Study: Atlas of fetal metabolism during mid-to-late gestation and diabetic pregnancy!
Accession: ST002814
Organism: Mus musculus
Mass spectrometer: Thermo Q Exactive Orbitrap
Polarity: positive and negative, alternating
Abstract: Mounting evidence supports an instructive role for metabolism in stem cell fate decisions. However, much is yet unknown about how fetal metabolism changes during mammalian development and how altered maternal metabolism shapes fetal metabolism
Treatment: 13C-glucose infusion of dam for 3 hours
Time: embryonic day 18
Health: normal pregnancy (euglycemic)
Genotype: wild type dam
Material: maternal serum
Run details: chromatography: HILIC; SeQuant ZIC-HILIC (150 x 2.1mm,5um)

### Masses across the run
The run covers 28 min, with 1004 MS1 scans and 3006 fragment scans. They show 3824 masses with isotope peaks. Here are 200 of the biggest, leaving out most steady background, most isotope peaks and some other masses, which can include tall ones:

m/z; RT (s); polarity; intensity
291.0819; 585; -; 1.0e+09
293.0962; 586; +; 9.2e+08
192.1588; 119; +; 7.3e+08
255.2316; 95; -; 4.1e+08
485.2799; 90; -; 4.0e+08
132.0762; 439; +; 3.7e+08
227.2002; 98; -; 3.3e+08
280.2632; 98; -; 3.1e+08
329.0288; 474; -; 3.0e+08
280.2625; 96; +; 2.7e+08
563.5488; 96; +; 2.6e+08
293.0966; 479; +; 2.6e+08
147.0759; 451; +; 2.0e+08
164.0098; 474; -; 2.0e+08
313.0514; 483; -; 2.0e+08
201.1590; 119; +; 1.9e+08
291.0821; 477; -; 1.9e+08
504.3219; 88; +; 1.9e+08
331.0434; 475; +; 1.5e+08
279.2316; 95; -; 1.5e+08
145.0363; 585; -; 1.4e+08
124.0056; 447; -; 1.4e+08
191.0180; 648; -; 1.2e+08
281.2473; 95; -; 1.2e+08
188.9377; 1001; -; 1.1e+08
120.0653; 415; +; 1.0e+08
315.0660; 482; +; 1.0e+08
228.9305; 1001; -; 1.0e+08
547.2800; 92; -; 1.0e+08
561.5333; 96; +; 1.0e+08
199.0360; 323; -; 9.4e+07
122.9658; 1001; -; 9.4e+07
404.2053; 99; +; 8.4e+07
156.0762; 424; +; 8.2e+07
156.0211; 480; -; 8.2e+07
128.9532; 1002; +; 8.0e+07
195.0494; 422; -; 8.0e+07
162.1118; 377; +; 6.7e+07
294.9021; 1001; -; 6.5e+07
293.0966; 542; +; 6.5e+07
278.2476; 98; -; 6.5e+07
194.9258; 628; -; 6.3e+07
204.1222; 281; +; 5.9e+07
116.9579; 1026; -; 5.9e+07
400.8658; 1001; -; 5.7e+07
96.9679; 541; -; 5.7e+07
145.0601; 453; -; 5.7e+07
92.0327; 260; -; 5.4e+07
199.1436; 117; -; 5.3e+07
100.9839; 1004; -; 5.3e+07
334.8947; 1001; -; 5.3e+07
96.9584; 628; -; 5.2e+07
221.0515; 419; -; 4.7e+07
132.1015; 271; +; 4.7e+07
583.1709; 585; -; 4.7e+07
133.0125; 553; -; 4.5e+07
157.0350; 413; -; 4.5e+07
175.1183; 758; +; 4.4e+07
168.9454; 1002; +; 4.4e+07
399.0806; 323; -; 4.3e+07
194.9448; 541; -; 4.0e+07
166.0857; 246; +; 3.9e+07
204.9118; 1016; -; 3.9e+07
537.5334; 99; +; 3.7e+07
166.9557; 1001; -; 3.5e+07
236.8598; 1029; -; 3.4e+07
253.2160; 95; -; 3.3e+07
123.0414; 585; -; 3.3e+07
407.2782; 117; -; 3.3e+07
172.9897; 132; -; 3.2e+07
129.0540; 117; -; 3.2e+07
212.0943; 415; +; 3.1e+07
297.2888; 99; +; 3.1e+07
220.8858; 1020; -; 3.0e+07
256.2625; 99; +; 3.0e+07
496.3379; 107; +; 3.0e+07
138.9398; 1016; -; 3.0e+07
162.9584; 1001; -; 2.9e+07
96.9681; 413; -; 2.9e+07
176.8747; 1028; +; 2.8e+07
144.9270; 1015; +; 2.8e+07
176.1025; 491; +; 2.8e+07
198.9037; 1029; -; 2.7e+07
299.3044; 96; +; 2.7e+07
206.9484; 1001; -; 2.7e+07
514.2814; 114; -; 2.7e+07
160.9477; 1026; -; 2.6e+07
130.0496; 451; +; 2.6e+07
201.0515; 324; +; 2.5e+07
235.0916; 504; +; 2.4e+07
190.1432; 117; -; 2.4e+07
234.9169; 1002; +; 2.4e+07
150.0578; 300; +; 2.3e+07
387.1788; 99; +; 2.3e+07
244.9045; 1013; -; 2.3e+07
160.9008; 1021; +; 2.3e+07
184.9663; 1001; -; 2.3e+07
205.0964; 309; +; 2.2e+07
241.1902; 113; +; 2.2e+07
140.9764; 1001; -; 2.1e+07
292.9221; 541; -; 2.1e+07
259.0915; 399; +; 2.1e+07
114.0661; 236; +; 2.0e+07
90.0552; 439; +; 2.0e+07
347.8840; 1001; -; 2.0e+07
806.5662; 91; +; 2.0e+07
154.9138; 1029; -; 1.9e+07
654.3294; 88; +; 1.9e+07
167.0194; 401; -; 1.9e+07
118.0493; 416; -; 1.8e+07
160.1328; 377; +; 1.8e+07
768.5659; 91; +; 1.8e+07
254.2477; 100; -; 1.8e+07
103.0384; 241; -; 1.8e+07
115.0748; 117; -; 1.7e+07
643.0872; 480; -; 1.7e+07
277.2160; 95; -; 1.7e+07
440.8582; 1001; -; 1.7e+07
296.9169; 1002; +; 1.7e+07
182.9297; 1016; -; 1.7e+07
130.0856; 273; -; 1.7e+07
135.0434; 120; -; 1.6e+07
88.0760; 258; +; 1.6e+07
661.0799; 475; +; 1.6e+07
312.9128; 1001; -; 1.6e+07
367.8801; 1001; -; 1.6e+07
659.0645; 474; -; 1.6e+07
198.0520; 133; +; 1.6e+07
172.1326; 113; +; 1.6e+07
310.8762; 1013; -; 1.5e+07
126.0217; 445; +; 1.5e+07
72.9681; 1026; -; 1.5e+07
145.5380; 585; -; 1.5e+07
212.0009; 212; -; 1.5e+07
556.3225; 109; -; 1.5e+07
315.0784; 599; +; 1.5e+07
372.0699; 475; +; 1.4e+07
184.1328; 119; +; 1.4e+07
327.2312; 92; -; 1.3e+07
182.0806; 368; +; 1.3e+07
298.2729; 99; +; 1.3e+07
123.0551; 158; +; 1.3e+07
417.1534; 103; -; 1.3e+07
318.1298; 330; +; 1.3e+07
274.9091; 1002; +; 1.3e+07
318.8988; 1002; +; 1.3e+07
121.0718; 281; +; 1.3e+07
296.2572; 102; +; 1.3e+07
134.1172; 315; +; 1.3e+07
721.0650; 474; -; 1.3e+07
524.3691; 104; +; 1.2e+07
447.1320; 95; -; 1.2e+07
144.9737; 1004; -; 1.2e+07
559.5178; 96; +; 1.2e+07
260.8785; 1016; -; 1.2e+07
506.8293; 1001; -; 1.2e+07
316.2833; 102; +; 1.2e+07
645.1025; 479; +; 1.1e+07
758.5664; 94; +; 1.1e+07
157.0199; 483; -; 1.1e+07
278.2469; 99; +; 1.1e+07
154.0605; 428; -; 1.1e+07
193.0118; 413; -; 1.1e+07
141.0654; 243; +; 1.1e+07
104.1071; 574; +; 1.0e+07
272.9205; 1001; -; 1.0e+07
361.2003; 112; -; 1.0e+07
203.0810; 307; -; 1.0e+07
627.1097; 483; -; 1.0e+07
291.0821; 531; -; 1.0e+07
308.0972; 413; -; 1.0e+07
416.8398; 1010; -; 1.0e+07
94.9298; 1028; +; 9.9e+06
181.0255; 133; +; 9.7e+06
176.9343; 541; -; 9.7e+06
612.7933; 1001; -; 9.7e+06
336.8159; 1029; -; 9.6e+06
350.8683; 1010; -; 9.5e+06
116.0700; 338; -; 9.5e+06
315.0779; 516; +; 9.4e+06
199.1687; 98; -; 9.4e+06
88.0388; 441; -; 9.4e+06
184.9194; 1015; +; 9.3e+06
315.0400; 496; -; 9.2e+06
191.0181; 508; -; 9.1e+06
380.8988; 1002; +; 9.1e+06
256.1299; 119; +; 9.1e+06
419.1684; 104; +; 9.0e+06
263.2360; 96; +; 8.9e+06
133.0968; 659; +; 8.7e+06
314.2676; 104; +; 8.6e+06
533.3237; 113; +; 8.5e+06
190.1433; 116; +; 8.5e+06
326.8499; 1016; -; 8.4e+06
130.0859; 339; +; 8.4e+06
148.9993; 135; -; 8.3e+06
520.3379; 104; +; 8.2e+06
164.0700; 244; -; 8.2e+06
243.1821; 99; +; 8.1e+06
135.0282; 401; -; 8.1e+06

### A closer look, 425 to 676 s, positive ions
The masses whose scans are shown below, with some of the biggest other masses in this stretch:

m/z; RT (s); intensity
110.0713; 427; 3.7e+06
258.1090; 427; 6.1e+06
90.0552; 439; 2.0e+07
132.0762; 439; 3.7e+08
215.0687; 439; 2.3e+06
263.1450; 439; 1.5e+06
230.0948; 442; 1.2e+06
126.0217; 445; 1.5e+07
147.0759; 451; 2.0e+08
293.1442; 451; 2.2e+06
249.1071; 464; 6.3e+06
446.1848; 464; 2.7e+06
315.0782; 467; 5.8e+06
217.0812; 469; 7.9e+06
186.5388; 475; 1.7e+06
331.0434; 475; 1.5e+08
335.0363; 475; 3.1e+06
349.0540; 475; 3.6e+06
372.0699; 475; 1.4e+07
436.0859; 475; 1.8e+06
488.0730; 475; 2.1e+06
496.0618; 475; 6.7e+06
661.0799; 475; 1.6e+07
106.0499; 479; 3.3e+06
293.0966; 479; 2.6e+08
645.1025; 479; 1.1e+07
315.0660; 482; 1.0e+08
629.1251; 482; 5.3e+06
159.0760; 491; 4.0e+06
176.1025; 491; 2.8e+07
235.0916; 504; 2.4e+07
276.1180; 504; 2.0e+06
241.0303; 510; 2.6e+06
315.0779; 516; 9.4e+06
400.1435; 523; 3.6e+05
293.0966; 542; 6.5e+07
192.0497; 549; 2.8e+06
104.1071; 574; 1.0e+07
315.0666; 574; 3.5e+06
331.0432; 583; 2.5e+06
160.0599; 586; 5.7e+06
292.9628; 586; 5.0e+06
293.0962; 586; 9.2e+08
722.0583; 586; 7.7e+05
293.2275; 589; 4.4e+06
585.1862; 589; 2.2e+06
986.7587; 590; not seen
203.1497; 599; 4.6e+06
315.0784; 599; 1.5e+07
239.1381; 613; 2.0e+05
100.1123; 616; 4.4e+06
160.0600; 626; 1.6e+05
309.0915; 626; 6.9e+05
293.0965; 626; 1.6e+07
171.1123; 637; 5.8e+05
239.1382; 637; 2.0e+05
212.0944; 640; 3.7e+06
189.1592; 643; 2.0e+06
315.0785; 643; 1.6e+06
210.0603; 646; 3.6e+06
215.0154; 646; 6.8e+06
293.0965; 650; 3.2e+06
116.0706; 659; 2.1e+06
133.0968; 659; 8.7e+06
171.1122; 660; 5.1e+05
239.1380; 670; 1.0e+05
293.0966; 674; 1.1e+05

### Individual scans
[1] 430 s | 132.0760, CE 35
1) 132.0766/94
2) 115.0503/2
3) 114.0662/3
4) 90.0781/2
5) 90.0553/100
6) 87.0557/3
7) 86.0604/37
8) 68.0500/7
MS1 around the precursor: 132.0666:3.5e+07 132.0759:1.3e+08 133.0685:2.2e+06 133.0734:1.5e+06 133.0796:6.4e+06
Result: C4H9N3O2, seen as [M+H]+. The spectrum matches Creatine, CN(CC(=O)O)C(=N)N (MSI level 2). Compound class: Carboxylic acids and derivatives.

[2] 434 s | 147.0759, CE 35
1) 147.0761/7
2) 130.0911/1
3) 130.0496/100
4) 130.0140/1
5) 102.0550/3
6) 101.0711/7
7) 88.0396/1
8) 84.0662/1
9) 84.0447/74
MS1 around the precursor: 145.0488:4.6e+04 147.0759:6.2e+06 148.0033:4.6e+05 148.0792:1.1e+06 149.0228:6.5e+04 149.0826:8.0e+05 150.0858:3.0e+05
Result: Level 2: Glutamine | C5H10N2O3 | [M+H]+ | NC(=O)CCC(N)C(=O)O. Compound class: Carboxylic acids and derivatives.

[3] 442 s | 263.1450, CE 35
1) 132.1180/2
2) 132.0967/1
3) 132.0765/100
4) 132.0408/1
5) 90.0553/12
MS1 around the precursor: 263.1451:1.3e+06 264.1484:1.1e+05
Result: This mass peaks at the same time as that of scan 1, and together they fit one molecule, C4H9N3O2, as [M+H]+ there and [2M+H]+ here. That would make the ion C8H19N6O4+.

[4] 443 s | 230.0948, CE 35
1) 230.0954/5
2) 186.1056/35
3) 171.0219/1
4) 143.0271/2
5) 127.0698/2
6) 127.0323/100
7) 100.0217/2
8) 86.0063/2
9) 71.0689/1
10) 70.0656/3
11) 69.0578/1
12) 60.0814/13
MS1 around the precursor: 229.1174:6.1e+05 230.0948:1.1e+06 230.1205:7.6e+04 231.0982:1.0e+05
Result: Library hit: Ergothioneine; C9H15N3O2S; [M+H]+; C[N+](C)(C)C(Cc1c[nH]c(=S)[nH]1)C(=O)[O-]. No standard was run, so an isomer is possible. (Organic acids and derivatives > Carboxylic acids and derivatives)

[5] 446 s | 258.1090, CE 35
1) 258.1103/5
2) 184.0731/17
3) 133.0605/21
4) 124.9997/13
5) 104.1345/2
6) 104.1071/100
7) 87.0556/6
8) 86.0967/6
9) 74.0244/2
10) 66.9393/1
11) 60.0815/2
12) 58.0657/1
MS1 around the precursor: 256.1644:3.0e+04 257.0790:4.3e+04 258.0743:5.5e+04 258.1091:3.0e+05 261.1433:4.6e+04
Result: Level 2: Glycero-3-phosphocholine | C8H20NO6P | [M+H]+ | C[N+](C)(C)CCOP(=O)([O-])OCC(O)CO. Compound class: Lipids and lipid-like molecules > Glycerophospholipids.

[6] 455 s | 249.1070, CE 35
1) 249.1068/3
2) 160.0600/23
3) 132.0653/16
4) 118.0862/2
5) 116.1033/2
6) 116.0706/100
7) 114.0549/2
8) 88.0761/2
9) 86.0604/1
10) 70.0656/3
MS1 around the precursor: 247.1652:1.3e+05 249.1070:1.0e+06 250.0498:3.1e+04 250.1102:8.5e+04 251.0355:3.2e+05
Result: Likely formula C9H16N2O6 ([M+H]+, ion C9H17N2O6+). (p = 1.00). Likely class: Carboxylic acids and derivatives.
Possible structures for C9H16N2O6 [M+H]+ (probability): 49% 2-[2-[bis(carboxymethyl)amino]ethyl-methylamino]acetic acid, CN(CCN(CC(=O)O)CC(=O)O)CC(=O)O; 6% CC(NCCN(CC(=O)O)CC(=O)O)C(=O)O (in silico); 45% not listed

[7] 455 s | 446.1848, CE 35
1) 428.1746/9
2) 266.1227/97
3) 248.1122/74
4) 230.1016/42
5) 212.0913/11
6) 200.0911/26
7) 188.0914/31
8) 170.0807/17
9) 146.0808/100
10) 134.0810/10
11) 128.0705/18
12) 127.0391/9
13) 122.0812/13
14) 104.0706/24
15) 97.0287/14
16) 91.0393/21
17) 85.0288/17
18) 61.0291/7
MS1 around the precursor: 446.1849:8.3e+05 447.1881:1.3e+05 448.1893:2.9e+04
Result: Likely formula C16H31NO13 ([M+H]+, ion C16H32NO13+). (p = 0.99) Likely class: Organooxygen compounds.

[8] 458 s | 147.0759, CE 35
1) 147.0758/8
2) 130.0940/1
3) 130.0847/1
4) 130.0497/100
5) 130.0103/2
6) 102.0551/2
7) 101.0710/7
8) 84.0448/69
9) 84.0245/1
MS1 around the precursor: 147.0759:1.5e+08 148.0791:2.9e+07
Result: Level 2: Glutamine | C5H10N2O3 | [M+H]+ | NC(=O)CCC(N)C(=O)O. (Organic acids and derivatives > Carboxylic acids and derivatives)

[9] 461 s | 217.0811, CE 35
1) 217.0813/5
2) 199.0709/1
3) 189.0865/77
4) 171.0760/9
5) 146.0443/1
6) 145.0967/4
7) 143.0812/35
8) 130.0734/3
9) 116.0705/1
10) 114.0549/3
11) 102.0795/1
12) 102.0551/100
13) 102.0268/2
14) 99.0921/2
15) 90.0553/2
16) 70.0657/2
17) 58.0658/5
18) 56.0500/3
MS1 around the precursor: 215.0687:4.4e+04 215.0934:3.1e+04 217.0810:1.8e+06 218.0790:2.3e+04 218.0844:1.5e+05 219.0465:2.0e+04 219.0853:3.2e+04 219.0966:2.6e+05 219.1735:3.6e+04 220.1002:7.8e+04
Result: Likely formula C8H12N2O5 ([M+H]+, ion C8H13N2O5+). (p = 0.86). Likely class: Carboxylic acids and derivatives.
Possible structures (probability): 22% 2-[4-(carboxymethyl)-3-oxopiperazin-1-yl]acetic acid, O=C(O)CN1CCN(CC(=O)O)C(=O)C1 as [M+H]+; 11% Ethylenediaminetriacetic acid, O=C(O)CNCCN(CC(=O)O)CC(=O)O as [M+H-H2O]+; 67% not listed

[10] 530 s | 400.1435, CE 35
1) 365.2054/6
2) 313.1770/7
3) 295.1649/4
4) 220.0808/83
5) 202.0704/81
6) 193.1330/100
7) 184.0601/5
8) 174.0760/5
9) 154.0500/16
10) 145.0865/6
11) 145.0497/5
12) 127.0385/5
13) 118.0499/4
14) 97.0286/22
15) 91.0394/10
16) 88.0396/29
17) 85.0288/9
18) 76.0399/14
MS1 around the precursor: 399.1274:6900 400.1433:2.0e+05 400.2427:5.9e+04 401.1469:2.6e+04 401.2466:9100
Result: Mass differences fit C6H12O6 to 220.0808, C12H20O10 to 76.0399. Likely formula C14H25NO12 ([M+H]+, ion C14H26NO12+). (p = 0.98).
Possible structures for C14H25NO12 [M+H]+ (probability): 15% O=C(O)CNCC1(O)OC(CO)C(OC2OC(CO)C(O)C(O)C2O)C1O; 85% not listed

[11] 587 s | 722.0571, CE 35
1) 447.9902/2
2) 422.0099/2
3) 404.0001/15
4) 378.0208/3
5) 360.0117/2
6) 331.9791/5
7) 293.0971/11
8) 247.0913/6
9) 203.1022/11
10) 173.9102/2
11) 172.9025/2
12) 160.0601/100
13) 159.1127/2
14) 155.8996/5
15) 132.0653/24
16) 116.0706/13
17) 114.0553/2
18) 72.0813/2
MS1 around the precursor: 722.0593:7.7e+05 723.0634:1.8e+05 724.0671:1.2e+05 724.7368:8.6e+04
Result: Fragments with one fitting formula: 132.0653 C5H10NO3+, 116.0706 C5H10NO2+. No formula scored well. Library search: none.

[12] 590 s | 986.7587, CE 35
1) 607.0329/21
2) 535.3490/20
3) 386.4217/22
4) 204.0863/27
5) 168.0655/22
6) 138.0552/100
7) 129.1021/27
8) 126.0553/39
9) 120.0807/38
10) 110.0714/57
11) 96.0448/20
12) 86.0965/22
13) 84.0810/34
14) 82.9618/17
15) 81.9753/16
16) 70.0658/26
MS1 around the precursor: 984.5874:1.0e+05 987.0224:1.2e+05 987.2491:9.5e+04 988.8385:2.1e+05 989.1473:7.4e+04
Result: Fragments with one fitting formula: 138.0552 C7H8NO2+, 126.0553 C6H8NO2+, 120.0807 C8H10N+, 84.0810 C5H10N+, 70.0658 C4H8N+. No formula scored well. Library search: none.

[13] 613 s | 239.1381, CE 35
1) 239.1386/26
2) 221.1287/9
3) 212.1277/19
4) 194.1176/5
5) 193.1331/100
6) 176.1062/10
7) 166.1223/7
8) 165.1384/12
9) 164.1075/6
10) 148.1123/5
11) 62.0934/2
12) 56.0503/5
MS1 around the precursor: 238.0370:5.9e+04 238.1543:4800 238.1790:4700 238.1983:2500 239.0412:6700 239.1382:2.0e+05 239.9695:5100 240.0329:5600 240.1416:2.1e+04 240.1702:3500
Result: Ion formula C12H19N2O3+; adduct and structure open. (p = 0.98). Likely class: Carboxylic acids and derivatives.
Possible structures for C12H18N2O3 [M+H]+ (probability): 4% O=C(O)C1C2CNCC(C2)C2CCCC(=O)N21; 4% 2-amino-6-(2-formyl-5-methylpyrrol-1-yl)hexanoic acid, Cc1ccc(C=O)n1CCCCC(N)C(=O)O (in silico); 3% O=C(O)C1CC2(CN1)CC1(CCCC1)NC2=O; 89% not listed

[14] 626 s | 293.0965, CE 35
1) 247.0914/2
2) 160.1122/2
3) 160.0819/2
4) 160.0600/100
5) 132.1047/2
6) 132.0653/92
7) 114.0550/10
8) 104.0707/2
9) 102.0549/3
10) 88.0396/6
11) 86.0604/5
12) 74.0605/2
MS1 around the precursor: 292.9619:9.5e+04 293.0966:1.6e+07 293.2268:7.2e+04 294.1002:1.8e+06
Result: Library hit: EDTA; C10H16N2O8; [M+H]+; O=C(O)CN(CCN(CC(=O)O)CC(=O)O)CC(=O)O. (Carboxylic acids and derivatives)

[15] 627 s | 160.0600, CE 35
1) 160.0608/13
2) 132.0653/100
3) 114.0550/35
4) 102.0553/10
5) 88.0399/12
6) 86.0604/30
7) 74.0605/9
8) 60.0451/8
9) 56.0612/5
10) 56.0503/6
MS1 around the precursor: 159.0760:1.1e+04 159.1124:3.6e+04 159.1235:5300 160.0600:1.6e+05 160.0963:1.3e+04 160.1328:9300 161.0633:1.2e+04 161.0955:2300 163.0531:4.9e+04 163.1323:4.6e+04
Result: Ion formula C6H10NO4+; adduct and structure open. (p = 1.00) Likely class: Carboxylic acids and derivatives.

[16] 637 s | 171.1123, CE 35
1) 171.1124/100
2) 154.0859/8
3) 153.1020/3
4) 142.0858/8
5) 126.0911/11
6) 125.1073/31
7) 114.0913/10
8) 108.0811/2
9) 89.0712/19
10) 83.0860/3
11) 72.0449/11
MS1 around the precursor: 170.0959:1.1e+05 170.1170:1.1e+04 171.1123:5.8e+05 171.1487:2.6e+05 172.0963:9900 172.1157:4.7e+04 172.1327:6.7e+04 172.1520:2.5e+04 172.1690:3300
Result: Ion formula C8H15N2O2+; adduct and structure open. (p = 0.99).
Possible structures for C8H14N2O2 [M+H]+ (probability): 10% 1,5-diazecane-2,6-dione, O=C1CCCCNC(=O)CCN1; 90% not listed

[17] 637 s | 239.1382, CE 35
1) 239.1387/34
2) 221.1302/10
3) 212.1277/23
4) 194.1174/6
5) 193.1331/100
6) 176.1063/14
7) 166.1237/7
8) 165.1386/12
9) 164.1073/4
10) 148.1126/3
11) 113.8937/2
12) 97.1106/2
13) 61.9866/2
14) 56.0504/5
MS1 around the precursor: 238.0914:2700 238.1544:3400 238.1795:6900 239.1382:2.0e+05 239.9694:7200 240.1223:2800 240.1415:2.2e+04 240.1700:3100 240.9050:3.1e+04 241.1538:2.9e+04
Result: Ion formula C12H19N2O3+; adduct and structure open. (p = 0.98). Likely class: Carboxylic acids and derivatives.
Possible structures for C12H18N2O3 [M+H]+ (probability): 4% O=C(O)C1C2CNCC(C2)C2CCCC(=O)N21; 4% 2-amino-6-(2-formyl-5-methylpyrrol-1-yl)hexanoic acid, Cc1ccc(C=O)n1CCCCC(N)C(=O)O (in silico); 3% O=C(O)C1CC2(CN1)CC1(CCCC1)NC2=O; 89% not listed

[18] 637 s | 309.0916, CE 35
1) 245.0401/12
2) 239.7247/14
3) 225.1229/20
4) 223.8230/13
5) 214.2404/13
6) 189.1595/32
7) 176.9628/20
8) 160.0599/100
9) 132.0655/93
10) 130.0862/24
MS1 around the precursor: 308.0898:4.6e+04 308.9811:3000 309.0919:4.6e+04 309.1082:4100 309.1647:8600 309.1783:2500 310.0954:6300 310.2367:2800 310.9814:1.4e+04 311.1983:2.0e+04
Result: Likely formula C10H16N2O9 ([M+H]+, ion C10H17N2O9+). (p = 0.91). Likely class: Carboxylic acids and derivatives. A better scan would help confirm this.
Possible structures for C10H16N2O9 [M+H]+ (probability): 16% O=C(O)CN(CC[N+]([O-])(CC(=O)O)CC(=O)O)CC(=O)O (in silico); 12% O=C(O)CN(CCN(CC(=O)O)C(O)C(=O)O)CC(=O)O; 72% not listed

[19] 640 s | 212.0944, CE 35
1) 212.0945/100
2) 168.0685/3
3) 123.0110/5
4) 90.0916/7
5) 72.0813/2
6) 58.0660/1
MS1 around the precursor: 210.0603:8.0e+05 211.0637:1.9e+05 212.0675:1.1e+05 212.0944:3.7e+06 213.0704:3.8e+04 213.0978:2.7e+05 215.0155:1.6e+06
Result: Ion formula C7H18NO4S+; adduct and structure open. (p = 1.00) Likely class: Organic sulfonic acids and derivatives.

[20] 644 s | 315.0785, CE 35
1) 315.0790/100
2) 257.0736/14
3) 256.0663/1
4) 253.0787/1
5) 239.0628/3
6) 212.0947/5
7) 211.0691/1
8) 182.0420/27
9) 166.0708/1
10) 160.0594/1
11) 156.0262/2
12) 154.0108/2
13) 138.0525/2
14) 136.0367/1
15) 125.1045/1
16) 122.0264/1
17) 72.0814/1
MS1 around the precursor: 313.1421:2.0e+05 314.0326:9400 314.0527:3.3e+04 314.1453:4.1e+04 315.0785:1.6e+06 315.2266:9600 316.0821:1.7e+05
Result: Putatively EDTA (C10H16N2O8, [M+Na]+): O=C(O)CN(CCN(CC(=O)O)CC(=O)O)CC(=O)O. Class: Carboxylic acids and derivatives.

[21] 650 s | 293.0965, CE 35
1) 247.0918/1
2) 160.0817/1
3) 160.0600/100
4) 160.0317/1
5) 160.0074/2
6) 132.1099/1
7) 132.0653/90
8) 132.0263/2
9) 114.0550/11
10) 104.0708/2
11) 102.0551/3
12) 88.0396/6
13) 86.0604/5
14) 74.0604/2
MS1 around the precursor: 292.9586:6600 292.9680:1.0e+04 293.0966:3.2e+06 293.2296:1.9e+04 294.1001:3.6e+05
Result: [M+H]+, C10H16N2O8, O=C(O)CN(CCN(CC(=O)O)CC(=O)O)CC(=O)O, EDTA [level 2]. (Organic acids and derivatives / Carboxylic acids and derivatives)

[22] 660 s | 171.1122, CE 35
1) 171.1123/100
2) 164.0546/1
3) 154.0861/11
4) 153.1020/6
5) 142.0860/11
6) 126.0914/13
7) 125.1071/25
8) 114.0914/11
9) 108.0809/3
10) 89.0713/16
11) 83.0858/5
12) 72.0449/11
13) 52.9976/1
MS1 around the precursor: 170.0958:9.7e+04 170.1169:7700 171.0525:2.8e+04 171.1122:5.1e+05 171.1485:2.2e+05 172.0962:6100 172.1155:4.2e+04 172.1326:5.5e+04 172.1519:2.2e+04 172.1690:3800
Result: Ion formula C8H15N2O2+; adduct and structure open. (p = 0.99).
Possible structures for C8H14N2O2 [M+H]+ (probability): 10% 1,5-diazecane-2,6-dione, O=C1CCCCNC(=O)CCN1; 90% not listed

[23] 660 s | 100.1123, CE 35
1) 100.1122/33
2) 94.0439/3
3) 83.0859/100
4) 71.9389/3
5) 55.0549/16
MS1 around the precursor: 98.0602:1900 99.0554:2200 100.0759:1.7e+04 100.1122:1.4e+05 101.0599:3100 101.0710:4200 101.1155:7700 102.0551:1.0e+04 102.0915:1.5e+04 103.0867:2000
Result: Ion formula C6H14N+; adduct and structure open. (p = 0.97)

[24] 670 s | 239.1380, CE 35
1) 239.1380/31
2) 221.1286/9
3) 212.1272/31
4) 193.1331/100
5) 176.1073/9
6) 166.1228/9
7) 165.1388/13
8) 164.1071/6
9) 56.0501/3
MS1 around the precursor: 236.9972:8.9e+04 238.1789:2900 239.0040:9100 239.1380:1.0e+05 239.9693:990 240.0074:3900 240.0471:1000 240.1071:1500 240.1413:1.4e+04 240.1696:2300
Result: Ion formula C12H19N2O3+; adduct and structure open. (p = 0.98). Likely class: Carboxylic acids and derivatives.
Possible structures for C12H18N2O3 [M+H]+ (probability): 4% O=C(O)C1C2CNCC(C2)C2CCCC(=O)N21; 4% 2-amino-6-(2-formyl-5-methylpyrrol-1-yl)hexanoic acid, Cc1ccc(C=O)n1CCCCC(N)C(=O)O (in silico); 3% O=C(O)C1CC2(CN1)CC1(CCCC1)NC2=O; 89% not listed

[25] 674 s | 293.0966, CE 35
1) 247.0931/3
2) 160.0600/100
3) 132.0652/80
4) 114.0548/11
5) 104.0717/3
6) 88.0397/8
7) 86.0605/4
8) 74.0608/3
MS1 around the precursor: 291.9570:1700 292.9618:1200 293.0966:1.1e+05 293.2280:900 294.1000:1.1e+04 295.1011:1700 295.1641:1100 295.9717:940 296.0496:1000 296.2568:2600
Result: Neutral formula C10H16N2O8 ([M+H]+); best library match EDTA, SMILES O=C(O)CN(CCN(CC(=O)O)CC(=O)O)CC(=O)O. (Carboxylic acids and derivatives)

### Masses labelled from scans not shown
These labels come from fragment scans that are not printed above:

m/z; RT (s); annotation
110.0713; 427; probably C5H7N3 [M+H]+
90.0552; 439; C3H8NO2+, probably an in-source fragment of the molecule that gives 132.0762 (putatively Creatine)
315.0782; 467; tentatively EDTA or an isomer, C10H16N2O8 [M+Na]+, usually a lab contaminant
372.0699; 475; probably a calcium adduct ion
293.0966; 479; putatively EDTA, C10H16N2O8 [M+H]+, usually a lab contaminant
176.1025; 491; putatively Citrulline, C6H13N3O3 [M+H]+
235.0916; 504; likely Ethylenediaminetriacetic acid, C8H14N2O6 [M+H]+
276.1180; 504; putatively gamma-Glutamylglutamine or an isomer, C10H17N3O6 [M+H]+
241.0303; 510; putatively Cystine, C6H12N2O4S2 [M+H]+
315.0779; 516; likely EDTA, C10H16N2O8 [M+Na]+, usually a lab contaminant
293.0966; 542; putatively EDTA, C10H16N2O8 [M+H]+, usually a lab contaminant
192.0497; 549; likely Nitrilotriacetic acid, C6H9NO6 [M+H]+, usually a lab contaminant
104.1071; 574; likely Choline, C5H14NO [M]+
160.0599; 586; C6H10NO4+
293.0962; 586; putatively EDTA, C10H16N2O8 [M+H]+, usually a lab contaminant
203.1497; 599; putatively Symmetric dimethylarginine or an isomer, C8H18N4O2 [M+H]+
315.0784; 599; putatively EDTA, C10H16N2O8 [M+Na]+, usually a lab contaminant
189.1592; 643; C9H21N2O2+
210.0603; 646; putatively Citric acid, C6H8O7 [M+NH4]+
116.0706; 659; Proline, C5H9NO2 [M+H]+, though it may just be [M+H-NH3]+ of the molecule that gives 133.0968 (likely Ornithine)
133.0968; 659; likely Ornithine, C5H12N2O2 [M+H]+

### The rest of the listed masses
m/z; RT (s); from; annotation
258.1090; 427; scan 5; putatively Glycero-3-phosphocholine, C8H20NO6P [M+H]+
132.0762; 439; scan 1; putatively Creatine, C4H9N3O2 [M+H]+
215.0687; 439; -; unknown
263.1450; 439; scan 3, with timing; probably [2M+H]+ of the molecule that gives 132.0762 (putatively Creatine)
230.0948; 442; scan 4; putatively Ergothioneine, C9H15N3O2S [M+H]+
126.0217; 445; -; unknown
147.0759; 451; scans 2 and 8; putatively Glutamine, C5H10N2O3 [M+H]+
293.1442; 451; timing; probably [2M+H]+ of the molecule that gives 147.0759 (putatively Glutamine)
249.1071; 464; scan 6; probably C9H16N2O6 [M+H]+
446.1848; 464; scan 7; probably C16H31NO13 [M+H]+
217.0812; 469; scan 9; probably C8H12N2O5 [M+H]+
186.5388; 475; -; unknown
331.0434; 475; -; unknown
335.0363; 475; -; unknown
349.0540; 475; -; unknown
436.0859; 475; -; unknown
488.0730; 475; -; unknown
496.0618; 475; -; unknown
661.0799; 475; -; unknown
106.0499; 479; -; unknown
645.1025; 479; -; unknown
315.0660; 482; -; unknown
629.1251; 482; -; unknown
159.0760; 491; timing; probably [M+H-NH3]+ of the molecule that gives 176.1025 (putatively Citrulline)
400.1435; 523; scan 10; probably C14H25NO12 [M+H]+
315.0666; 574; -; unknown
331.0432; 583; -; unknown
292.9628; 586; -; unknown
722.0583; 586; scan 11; unknown
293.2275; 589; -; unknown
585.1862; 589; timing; probably [2M+H]+ of the molecule that gives 293.0962 (putatively EDTA), usually a lab contaminant
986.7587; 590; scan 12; unknown
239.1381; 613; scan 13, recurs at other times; C12H19N2O3+ (perhaps background, or a peak's tail)
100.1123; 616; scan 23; C6H14N+
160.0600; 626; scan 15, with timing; C6H10NO4+, probably an in-source fragment of the molecule that gives 309.0915 (C10H16N2O9)
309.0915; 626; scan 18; probably C10H16N2O9 [M+H]+
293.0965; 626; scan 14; putatively EDTA, C10H16N2O8 [M+H]+, usually a lab contaminant
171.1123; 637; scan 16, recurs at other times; C8H15N2O2+ (perhaps background, or a peak's tail)
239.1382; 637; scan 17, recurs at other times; C12H19N2O3+ (perhaps background, or a peak's tail)
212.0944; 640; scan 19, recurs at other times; C7H18NO4S+ (perhaps background, or a peak's tail)
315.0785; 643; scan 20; putatively EDTA, C10H16N2O8 [M+Na]+, usually a lab contaminant
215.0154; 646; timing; probably [M+Na]+ of the molecule that gives 210.0603 (putatively Citric acid)
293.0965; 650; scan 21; putatively EDTA, C10H16N2O8 [M+H]+, usually a lab contaminant
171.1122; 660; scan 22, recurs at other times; C8H15N2O2+ (perhaps background, or a peak's tail)
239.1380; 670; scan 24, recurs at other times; C12H19N2O3+ (perhaps background, or a peak's tail)
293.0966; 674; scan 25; putatively EDTA, C10H16N2O8 [M+H]+, usually a lab contaminant

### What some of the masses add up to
- At 439 s, 3 masses probably come from one molecule, putatively Creatine (C4H9N3O2): 132.0762 [M+H]+, 263.1450 [2M+H]+ and 90.0552 fragment.
- At 451 s, 2 masses probably come from one molecule, putatively Glutamine (C5H10N2O3): 147.0759 [M+H]+ and 293.1442 [2M+H]+.
- At 491 s, 2 masses probably come from one molecule, putatively Citrulline (C6H13N3O3): 176.1025 [M+H]+ and 159.0760 [M+H-NH3]+.
- At 586 s, 2 masses probably come from one molecule, putatively EDTA (C10H16N2O8), usually a lab contaminant: 293.0962 [M+H]+ and 585.1862 [2M+H]+.
- At 626 s, 2 masses probably come from one molecule, C10H16N2O9: 309.0915 [M+H]+ and 160.0600 fragment.
- At 646 s, 2 masses probably come from one molecule, putatively Citric acid (C6H8O7): 210.0603 [M+NH4]+ and 215.0154 [M+Na]+.